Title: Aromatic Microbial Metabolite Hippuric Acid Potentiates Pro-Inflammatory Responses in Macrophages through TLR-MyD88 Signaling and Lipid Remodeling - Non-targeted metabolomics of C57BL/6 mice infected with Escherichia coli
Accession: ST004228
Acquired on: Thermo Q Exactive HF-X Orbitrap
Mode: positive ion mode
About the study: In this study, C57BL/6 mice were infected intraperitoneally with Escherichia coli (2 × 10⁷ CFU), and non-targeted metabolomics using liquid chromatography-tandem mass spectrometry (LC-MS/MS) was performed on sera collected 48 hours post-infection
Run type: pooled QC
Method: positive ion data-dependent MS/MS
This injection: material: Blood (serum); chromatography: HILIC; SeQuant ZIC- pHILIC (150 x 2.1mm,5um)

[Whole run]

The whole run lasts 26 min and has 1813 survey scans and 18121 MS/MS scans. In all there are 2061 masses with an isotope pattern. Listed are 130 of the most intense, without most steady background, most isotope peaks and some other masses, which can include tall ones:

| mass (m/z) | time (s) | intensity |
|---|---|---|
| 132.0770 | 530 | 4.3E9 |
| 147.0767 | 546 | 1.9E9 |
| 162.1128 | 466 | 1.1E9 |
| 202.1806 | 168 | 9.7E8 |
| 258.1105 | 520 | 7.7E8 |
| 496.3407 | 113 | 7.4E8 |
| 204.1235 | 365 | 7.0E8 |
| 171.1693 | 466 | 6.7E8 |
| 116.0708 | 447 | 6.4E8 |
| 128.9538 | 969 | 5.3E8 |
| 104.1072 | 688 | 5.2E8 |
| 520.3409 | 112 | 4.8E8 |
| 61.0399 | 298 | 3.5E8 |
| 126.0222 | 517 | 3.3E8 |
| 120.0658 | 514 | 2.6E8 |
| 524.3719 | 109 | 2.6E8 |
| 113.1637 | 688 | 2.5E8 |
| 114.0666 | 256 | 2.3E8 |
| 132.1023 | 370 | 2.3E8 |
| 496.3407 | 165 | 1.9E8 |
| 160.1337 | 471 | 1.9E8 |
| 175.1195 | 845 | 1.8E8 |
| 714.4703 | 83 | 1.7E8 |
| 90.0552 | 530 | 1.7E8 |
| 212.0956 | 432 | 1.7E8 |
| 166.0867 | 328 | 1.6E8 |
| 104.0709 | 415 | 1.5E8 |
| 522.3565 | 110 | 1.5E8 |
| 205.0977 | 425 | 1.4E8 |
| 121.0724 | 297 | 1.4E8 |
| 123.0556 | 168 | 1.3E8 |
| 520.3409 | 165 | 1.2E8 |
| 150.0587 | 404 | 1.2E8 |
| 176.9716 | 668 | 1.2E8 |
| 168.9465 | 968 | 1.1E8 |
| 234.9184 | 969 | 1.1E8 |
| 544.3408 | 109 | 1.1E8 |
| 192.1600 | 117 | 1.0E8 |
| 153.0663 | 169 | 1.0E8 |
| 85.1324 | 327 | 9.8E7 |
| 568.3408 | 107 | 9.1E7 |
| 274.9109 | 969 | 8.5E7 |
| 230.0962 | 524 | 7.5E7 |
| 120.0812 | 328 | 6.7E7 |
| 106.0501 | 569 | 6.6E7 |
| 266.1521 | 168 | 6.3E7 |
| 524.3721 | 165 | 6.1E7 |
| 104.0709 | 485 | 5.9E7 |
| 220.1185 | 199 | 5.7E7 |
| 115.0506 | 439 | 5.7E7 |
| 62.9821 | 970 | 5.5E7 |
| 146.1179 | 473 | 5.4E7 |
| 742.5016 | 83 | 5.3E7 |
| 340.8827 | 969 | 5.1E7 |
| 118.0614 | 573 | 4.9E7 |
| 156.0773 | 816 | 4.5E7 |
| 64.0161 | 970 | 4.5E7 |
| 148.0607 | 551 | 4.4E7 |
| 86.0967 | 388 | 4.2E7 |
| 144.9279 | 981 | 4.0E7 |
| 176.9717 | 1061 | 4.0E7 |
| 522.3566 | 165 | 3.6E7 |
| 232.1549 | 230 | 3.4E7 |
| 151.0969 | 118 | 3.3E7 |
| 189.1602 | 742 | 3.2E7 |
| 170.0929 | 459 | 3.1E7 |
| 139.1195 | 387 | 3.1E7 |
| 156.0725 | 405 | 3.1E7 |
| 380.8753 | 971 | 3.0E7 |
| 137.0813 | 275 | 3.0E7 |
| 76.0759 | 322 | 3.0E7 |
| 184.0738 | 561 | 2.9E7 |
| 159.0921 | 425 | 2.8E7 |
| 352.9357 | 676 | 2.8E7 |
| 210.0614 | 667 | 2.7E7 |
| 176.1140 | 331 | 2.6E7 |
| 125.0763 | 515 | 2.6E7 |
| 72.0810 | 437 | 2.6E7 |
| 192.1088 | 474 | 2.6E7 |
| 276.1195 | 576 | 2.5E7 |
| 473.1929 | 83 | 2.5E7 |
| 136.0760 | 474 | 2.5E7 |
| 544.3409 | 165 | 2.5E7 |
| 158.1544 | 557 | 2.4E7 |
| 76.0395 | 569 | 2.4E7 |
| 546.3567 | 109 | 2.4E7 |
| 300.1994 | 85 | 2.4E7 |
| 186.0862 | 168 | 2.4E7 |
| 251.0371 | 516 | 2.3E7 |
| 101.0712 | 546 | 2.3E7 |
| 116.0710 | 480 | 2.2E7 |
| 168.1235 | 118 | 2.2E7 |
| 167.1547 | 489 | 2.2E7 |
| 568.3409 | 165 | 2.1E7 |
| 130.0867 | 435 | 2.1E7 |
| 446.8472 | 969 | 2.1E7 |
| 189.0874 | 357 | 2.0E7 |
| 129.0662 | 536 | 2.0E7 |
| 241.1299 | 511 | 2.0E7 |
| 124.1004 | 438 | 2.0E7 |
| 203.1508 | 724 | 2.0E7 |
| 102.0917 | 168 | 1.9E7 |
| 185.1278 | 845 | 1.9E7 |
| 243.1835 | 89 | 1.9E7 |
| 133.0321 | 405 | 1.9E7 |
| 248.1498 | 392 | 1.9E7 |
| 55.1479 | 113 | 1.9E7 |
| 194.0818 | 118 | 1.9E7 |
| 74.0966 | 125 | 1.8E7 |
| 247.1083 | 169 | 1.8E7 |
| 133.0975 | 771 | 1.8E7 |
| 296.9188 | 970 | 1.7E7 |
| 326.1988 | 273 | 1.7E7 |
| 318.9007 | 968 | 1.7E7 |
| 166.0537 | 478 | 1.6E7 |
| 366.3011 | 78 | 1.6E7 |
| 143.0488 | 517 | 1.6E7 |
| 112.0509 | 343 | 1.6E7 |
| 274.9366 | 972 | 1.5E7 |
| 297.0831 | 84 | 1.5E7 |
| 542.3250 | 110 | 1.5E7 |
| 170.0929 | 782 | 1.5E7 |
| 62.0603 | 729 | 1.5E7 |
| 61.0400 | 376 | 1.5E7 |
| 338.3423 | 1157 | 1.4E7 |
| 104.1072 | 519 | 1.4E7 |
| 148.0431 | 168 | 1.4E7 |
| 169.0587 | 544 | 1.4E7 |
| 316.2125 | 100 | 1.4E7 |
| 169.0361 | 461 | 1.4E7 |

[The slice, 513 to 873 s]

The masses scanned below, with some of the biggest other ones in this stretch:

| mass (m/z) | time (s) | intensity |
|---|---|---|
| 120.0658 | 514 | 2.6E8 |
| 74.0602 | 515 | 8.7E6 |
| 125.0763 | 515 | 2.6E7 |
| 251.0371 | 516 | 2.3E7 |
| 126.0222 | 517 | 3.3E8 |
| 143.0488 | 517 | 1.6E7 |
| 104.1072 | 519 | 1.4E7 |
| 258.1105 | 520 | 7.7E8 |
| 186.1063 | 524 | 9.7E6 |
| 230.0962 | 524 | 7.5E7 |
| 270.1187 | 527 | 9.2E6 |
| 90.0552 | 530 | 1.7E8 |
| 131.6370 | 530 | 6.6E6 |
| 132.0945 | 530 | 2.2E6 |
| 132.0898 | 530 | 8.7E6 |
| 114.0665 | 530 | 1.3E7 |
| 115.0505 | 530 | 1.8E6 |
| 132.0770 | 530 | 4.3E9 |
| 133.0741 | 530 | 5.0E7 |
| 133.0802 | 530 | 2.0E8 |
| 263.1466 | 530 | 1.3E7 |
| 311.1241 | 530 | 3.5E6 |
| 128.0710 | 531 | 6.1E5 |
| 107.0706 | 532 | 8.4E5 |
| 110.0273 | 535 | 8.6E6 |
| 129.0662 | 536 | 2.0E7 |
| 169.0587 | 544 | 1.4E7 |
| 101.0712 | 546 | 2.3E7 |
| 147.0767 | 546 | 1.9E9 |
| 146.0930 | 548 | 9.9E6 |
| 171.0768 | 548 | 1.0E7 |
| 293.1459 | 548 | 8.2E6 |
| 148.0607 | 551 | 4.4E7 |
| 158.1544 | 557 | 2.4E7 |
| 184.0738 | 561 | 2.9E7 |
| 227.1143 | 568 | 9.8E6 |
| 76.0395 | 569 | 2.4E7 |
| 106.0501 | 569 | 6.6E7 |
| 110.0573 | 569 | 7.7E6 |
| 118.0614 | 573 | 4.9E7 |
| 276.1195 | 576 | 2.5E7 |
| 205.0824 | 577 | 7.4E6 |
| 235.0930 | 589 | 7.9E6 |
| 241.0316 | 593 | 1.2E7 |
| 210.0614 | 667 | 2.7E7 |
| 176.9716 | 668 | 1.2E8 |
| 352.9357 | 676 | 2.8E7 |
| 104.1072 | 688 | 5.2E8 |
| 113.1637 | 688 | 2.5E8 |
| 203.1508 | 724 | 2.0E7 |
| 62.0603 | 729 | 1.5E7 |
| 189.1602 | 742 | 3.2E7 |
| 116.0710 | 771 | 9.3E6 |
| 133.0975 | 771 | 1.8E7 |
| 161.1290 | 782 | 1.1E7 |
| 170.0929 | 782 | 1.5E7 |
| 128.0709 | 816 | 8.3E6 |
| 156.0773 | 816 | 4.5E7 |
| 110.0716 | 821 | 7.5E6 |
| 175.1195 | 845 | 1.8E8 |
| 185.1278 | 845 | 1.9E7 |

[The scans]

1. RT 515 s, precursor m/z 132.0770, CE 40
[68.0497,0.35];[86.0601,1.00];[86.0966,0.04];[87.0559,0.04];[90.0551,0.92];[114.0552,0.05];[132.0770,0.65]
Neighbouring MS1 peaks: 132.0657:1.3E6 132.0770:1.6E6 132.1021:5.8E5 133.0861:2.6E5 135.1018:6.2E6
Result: Level 2: Creatine | C4H9N3O2 | [M+H]+ | CN(CC(=O)O)C(=N)N Regioisomers cannot be ruled out by MS2.
Peak formulas, by exact mass: 87.0559: C3H7N2O+ loss of CH3NO; 90.0551: C3H8NO2+ loss of CH2N2; 132.0770: precursor

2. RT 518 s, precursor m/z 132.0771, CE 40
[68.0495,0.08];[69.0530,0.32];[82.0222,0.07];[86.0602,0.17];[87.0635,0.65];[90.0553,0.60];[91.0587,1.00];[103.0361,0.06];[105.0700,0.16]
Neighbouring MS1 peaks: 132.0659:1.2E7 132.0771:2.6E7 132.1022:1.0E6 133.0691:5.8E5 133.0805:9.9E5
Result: Tentative composition C4H10N3O2+. Some main peaks are unassigned, so the spectrum may be mixed.

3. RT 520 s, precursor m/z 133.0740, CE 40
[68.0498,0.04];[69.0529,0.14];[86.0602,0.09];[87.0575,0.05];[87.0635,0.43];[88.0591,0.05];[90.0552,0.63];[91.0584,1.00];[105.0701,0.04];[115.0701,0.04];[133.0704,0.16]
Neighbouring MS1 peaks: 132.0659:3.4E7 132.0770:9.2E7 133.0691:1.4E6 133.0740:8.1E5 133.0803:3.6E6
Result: Fragments with one fitting formula: 90.0552 C3H8NO2+, 86.0602 C4H8NO+. The spectrum may be mixed.

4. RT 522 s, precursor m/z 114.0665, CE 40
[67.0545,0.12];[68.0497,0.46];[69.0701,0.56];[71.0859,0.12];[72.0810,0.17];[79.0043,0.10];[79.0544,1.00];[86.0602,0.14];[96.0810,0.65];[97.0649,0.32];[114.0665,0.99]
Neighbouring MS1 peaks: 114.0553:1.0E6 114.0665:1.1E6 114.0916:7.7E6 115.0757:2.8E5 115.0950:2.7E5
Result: Composition C4H8N3O+; not identified further. The spectrum may be mixed.

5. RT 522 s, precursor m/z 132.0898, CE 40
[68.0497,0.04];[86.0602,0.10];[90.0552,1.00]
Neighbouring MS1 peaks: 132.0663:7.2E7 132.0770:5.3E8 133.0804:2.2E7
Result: Fragments with one fitting formula: 90.0552 C3H8NO2+, 86.0602 C4H8NO+. The spectrum may be mixed.

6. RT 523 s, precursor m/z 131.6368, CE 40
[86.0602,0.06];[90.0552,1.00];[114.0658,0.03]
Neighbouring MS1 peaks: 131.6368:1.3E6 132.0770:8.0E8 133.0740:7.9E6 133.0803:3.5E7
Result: No confident match or formula. The spectrum may be mixed.

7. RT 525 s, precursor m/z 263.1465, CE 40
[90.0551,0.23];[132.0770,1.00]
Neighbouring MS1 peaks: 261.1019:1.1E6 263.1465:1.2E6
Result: Appears at about the same time as scan 1, and together they fit one molecule, C4H9N3O2, as [M+H]+ there and [2M+H]+ here. The ion is then C8H19N6O4+.
Peak formulas, by exact mass: 90.0551: C3H8NO2+; 132.0770: C4H10N3O2+

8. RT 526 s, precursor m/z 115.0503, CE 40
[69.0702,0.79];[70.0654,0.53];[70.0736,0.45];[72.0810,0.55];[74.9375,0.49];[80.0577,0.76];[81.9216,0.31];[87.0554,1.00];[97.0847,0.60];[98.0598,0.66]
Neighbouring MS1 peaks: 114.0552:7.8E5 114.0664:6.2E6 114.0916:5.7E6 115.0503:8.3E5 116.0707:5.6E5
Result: Likely formula C4H6N2O2 ([M+H]+, ion C4H7N2O2+).

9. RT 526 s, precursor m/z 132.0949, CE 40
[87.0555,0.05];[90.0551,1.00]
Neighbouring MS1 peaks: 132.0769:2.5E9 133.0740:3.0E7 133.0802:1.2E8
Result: Not annotated. The spectrum may be mixed.

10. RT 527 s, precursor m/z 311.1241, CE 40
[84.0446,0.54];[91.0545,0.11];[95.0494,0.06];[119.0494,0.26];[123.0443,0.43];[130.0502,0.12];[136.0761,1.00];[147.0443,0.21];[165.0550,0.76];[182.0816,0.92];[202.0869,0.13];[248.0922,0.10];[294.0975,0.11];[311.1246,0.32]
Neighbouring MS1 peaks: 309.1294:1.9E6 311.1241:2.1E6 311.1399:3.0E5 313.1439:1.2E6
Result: Glutamyltyrosine, C14H18N2O6, [M+H]+, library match (level 2). SMILES NC(CCC(O)=NC(Cc1ccc(O)cc1)C(=O)O)C(=O)O. (Organic acids and derivatives / Carboxylic acids and derivatives).
Peak formulas, by exact mass: 84.0446: C4H6NO+; 91.0545: C7H7+ benzyl/tropylium; 95.0494: C6H7O+ (*c1ccc(O)cc1); 119.0494: C8H7O+; 123.0443: C7H7O2+; 130.0502: C5H8NO3+; 136.0761: C8H10NO+ tyrosine immonium; 147.0443: C9H7O2+; 165.0550: C9H9O3+ (*C(Cc1ccc(O)cc1)C(=O)O); 182.0816: C9H12NO3+; 202.0869: C12H12NO2+; 248.0922: C13H14NO4+ loss of CH5NO2; 294.0975: C14H16NO6+ loss of NH3; 311.1246: precursor

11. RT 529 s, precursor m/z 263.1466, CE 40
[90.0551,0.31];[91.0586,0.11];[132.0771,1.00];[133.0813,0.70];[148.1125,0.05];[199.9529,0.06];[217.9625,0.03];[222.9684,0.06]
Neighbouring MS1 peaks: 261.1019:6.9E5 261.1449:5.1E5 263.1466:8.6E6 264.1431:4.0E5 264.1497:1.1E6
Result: This mass peaks at the same time as that of scan 1, and together they fit one molecule, C4H9N3O2, as [M+H]+ there and [2M+H]+ here. The ion is then C8H19N6O4+.
Peak formulas, by exact mass: 90.0551: C3H8NO2+; 132.0771: C4H10N3O2+

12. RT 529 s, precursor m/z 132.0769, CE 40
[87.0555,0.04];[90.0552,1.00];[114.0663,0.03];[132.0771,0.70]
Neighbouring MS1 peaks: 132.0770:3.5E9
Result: Composition C4H10N3O2+; not identified further. Class: Carboxylic acids and derivatives.
Peak formulas, by exact mass: 90.0552: C3H8NO2+ loss of CH2N2; 132.0771: precursor

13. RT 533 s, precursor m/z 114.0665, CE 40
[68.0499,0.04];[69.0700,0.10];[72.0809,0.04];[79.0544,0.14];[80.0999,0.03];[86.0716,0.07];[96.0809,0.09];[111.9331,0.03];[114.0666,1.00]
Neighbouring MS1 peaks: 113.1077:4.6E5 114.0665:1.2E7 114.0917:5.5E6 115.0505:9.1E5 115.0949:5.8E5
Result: Composition C4H8N3O+; not identified further. A better scan would help confirm this.

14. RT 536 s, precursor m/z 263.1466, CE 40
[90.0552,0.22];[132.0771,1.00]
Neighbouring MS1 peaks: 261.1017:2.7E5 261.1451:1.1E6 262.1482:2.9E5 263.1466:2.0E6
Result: This mass peaks at the same time as that of scan 1, and together they fit one molecule, C4H9N3O2, as [M+H]+ there and [2M+H]+ here. Tentatively Creatine, CN(CC(=O)O)C(=N)N (C4H9N3O2, [2M+H]+). This ion alone may not settle the call.
Peak formulas, by exact mass: 90.0552: C3H8NO2+; 132.0771: C4H10N3O2+

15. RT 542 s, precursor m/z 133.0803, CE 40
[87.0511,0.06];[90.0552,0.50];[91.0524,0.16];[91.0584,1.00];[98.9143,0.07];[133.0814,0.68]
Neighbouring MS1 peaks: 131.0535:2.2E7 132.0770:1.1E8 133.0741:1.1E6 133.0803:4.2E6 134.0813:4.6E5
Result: Composition C4H10N3O2+; not identified further. What was isolated is the M+1 isotope of that ion.

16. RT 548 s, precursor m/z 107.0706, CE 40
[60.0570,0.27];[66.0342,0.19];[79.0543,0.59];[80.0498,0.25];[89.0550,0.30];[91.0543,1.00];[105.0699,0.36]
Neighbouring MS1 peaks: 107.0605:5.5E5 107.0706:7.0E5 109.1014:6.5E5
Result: Likely formula C4H10O3 ([M+H]+, ion C4H11O3+). Some main peaks are unassigned, so the spectrum may be mixed.

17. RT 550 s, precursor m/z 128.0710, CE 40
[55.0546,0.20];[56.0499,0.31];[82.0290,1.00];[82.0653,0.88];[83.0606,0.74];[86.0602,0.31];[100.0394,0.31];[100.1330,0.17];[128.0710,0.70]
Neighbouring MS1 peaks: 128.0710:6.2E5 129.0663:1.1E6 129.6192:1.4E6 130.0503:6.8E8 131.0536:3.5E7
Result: Precursor loses C2H4 to 100.0394, C2H2O to 86.0602, CH2O2 to 82.0653, C2H6O to 82.0290. Fragments with one fitting formula: 100.0394 C4H6NO2+, 86.0602 C4H8NO+, 83.0606 C4H7N2+, 82.0653 C5H8N+, 82.0290 C4H4NO+, 56.0499 C3H6N+, 55.0546 C4H7+.

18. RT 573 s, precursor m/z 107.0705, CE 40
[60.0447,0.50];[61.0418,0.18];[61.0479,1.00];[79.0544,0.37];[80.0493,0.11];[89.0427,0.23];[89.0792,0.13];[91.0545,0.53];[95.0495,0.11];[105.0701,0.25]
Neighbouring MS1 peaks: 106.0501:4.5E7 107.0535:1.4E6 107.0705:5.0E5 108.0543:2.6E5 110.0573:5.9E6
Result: Tentative composition C4H11O3+. The call may need more than this one scan. Some main peaks are unassigned, so the spectrum may be mixed. The spectrum may be mixed.

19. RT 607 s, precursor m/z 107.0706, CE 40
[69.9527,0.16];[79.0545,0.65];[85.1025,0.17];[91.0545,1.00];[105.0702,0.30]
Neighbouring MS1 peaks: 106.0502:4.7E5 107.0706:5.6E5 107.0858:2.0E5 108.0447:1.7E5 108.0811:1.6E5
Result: Likely formula C4H10O3 ([M+H]+, ion C4H11O3+).

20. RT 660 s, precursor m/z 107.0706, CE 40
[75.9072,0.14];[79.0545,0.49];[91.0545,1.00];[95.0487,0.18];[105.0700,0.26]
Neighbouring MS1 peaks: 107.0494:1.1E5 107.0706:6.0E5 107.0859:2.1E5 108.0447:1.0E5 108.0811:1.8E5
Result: Tentative composition C4H11O3+.

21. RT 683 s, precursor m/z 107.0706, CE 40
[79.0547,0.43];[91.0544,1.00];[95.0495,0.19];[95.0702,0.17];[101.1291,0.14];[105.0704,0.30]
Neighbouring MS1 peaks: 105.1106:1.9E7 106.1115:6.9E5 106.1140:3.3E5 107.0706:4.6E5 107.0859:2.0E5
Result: Tentative composition C4H11O3+. The call may need more than this one scan.

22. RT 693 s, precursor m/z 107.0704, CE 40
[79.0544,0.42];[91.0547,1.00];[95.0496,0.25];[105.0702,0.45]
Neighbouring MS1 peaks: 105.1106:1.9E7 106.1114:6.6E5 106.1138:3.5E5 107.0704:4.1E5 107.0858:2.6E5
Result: Tentative composition C4H11O3+. The call may need more than this one scan.

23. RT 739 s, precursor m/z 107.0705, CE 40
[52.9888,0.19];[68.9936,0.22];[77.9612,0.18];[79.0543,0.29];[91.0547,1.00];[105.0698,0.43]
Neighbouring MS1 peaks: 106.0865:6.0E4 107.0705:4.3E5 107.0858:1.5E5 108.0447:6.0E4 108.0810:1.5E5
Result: Likely formula C4H10O3 ([M+H]+, ion C4H11O3+).

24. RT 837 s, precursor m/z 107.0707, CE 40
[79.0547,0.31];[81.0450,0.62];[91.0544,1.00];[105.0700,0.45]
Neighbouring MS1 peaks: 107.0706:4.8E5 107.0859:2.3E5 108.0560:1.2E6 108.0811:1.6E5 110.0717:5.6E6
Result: Tentative composition C4H11O3+. The call may need more than this one scan.

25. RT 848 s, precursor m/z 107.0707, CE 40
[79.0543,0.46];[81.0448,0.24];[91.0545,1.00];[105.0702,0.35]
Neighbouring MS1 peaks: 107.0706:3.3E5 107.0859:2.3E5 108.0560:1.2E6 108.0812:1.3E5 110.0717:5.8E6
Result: Tentative composition C4H11O3+. The call may need more than this one scan. Some main peaks are unassigned, so the spectrum may be mixed.

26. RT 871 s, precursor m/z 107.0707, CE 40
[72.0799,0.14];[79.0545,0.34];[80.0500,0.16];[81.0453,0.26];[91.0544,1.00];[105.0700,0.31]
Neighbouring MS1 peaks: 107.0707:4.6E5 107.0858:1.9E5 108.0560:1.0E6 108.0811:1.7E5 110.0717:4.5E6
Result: Tentative composition C4H11O3+. The call may need more than this one scan. Some main peaks are unassigned, so the spectrum may be mixed.

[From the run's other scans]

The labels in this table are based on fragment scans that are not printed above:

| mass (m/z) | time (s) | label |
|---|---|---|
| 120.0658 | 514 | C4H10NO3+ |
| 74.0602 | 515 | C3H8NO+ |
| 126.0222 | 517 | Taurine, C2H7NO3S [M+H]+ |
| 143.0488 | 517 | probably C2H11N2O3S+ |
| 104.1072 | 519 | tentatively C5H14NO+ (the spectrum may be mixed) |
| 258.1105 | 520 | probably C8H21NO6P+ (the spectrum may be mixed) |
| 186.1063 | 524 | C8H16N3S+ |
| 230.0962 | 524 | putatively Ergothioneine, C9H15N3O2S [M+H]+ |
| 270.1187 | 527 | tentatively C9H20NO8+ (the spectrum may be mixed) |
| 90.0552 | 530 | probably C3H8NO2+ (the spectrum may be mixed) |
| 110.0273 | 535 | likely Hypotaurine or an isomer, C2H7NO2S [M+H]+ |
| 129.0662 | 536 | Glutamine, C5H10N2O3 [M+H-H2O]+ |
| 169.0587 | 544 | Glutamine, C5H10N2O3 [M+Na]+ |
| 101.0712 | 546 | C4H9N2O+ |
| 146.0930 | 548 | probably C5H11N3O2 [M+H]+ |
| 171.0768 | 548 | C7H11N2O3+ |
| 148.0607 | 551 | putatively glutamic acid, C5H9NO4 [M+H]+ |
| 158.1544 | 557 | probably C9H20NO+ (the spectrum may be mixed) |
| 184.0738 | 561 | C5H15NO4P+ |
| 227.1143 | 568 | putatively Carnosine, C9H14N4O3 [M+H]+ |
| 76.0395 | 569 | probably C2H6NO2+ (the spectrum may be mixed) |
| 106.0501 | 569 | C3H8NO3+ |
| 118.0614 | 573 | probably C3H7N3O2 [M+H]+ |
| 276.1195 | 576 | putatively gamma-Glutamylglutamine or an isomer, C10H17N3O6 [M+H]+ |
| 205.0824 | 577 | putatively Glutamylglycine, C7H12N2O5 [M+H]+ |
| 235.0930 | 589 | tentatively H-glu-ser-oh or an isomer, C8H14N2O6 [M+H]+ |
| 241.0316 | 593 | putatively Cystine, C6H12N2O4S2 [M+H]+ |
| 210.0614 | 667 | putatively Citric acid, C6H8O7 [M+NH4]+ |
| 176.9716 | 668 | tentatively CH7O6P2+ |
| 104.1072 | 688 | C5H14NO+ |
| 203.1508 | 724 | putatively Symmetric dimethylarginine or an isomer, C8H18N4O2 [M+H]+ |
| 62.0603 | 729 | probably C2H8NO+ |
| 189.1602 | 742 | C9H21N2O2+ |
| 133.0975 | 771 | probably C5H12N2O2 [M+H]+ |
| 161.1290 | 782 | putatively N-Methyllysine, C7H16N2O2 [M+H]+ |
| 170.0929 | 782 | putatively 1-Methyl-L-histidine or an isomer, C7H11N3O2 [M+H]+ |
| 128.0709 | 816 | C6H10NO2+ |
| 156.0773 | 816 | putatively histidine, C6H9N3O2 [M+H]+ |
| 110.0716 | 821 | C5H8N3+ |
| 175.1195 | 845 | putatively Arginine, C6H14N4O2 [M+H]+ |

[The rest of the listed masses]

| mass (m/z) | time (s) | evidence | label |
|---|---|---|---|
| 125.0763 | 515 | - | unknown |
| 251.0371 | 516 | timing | probably [2M+H]+ of the molecule that gives 126.0222 (Taurine) |
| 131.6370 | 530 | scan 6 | unknown |
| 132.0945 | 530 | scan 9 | unknown |
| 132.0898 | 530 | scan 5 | unknown |
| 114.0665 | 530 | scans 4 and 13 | probably C4H8N3O+ (the spectrum may be mixed) |
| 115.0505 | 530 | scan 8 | probably C4H6N2O2 [M+H]+ |
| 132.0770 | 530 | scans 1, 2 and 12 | putatively Creatine, C4H9N3O2 [M+H]+ |
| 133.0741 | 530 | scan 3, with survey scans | probably an isotope peak of 132.0770 |
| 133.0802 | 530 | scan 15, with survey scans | probably an isotope peak of 132.0770 |
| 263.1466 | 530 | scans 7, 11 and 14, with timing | probably [2M+H]+ of the molecule that gives 132.0770 (putatively Creatine) |
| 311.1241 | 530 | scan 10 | putatively Glutamyltyrosine, C14H18N2O6 [M+H]+ |
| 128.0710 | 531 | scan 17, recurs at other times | unknown (perhaps background, or a peak's tail) |
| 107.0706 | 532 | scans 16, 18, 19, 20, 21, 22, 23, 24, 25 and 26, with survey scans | probably an isotope peak of 105.0742, and not the ion that its scan alone suggests |
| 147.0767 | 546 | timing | probably [M+H]+ of the molecule that gives 169.0587 (Glutamine) |
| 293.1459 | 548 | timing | probably [2M+H]+ of the molecule that gives 169.0587 (Glutamine) |
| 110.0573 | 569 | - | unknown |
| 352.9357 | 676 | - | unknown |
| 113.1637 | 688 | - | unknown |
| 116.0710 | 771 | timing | probably [M+H-NH3]+ of the molecule that gives 133.0975 (C5H12N2O2) |
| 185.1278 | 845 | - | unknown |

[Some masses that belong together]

- At 517 s, 2 masses probably come from one molecule, Taurine (C2H7NO3S): 126.0222 [M+H]+ and 251.0371 [2M+H]+.
- At 530 s, 2 masses probably come from one molecule, putatively Creatine (C4H9N3O2): 132.0770 [M+H]+ and 263.1466 [2M+H]+.
- At 544 s, 3 masses probably come from one molecule, Glutamine (C5H10N2O3): 169.0587 [M+Na]+, 147.0767 [M+H]+ and 293.1459 [2M+H]+.
- At 771 s, 2 masses probably come from one molecule, C5H12N2O2: 133.0975 [M+H]+ and 116.0710 [M+H-NH3]+.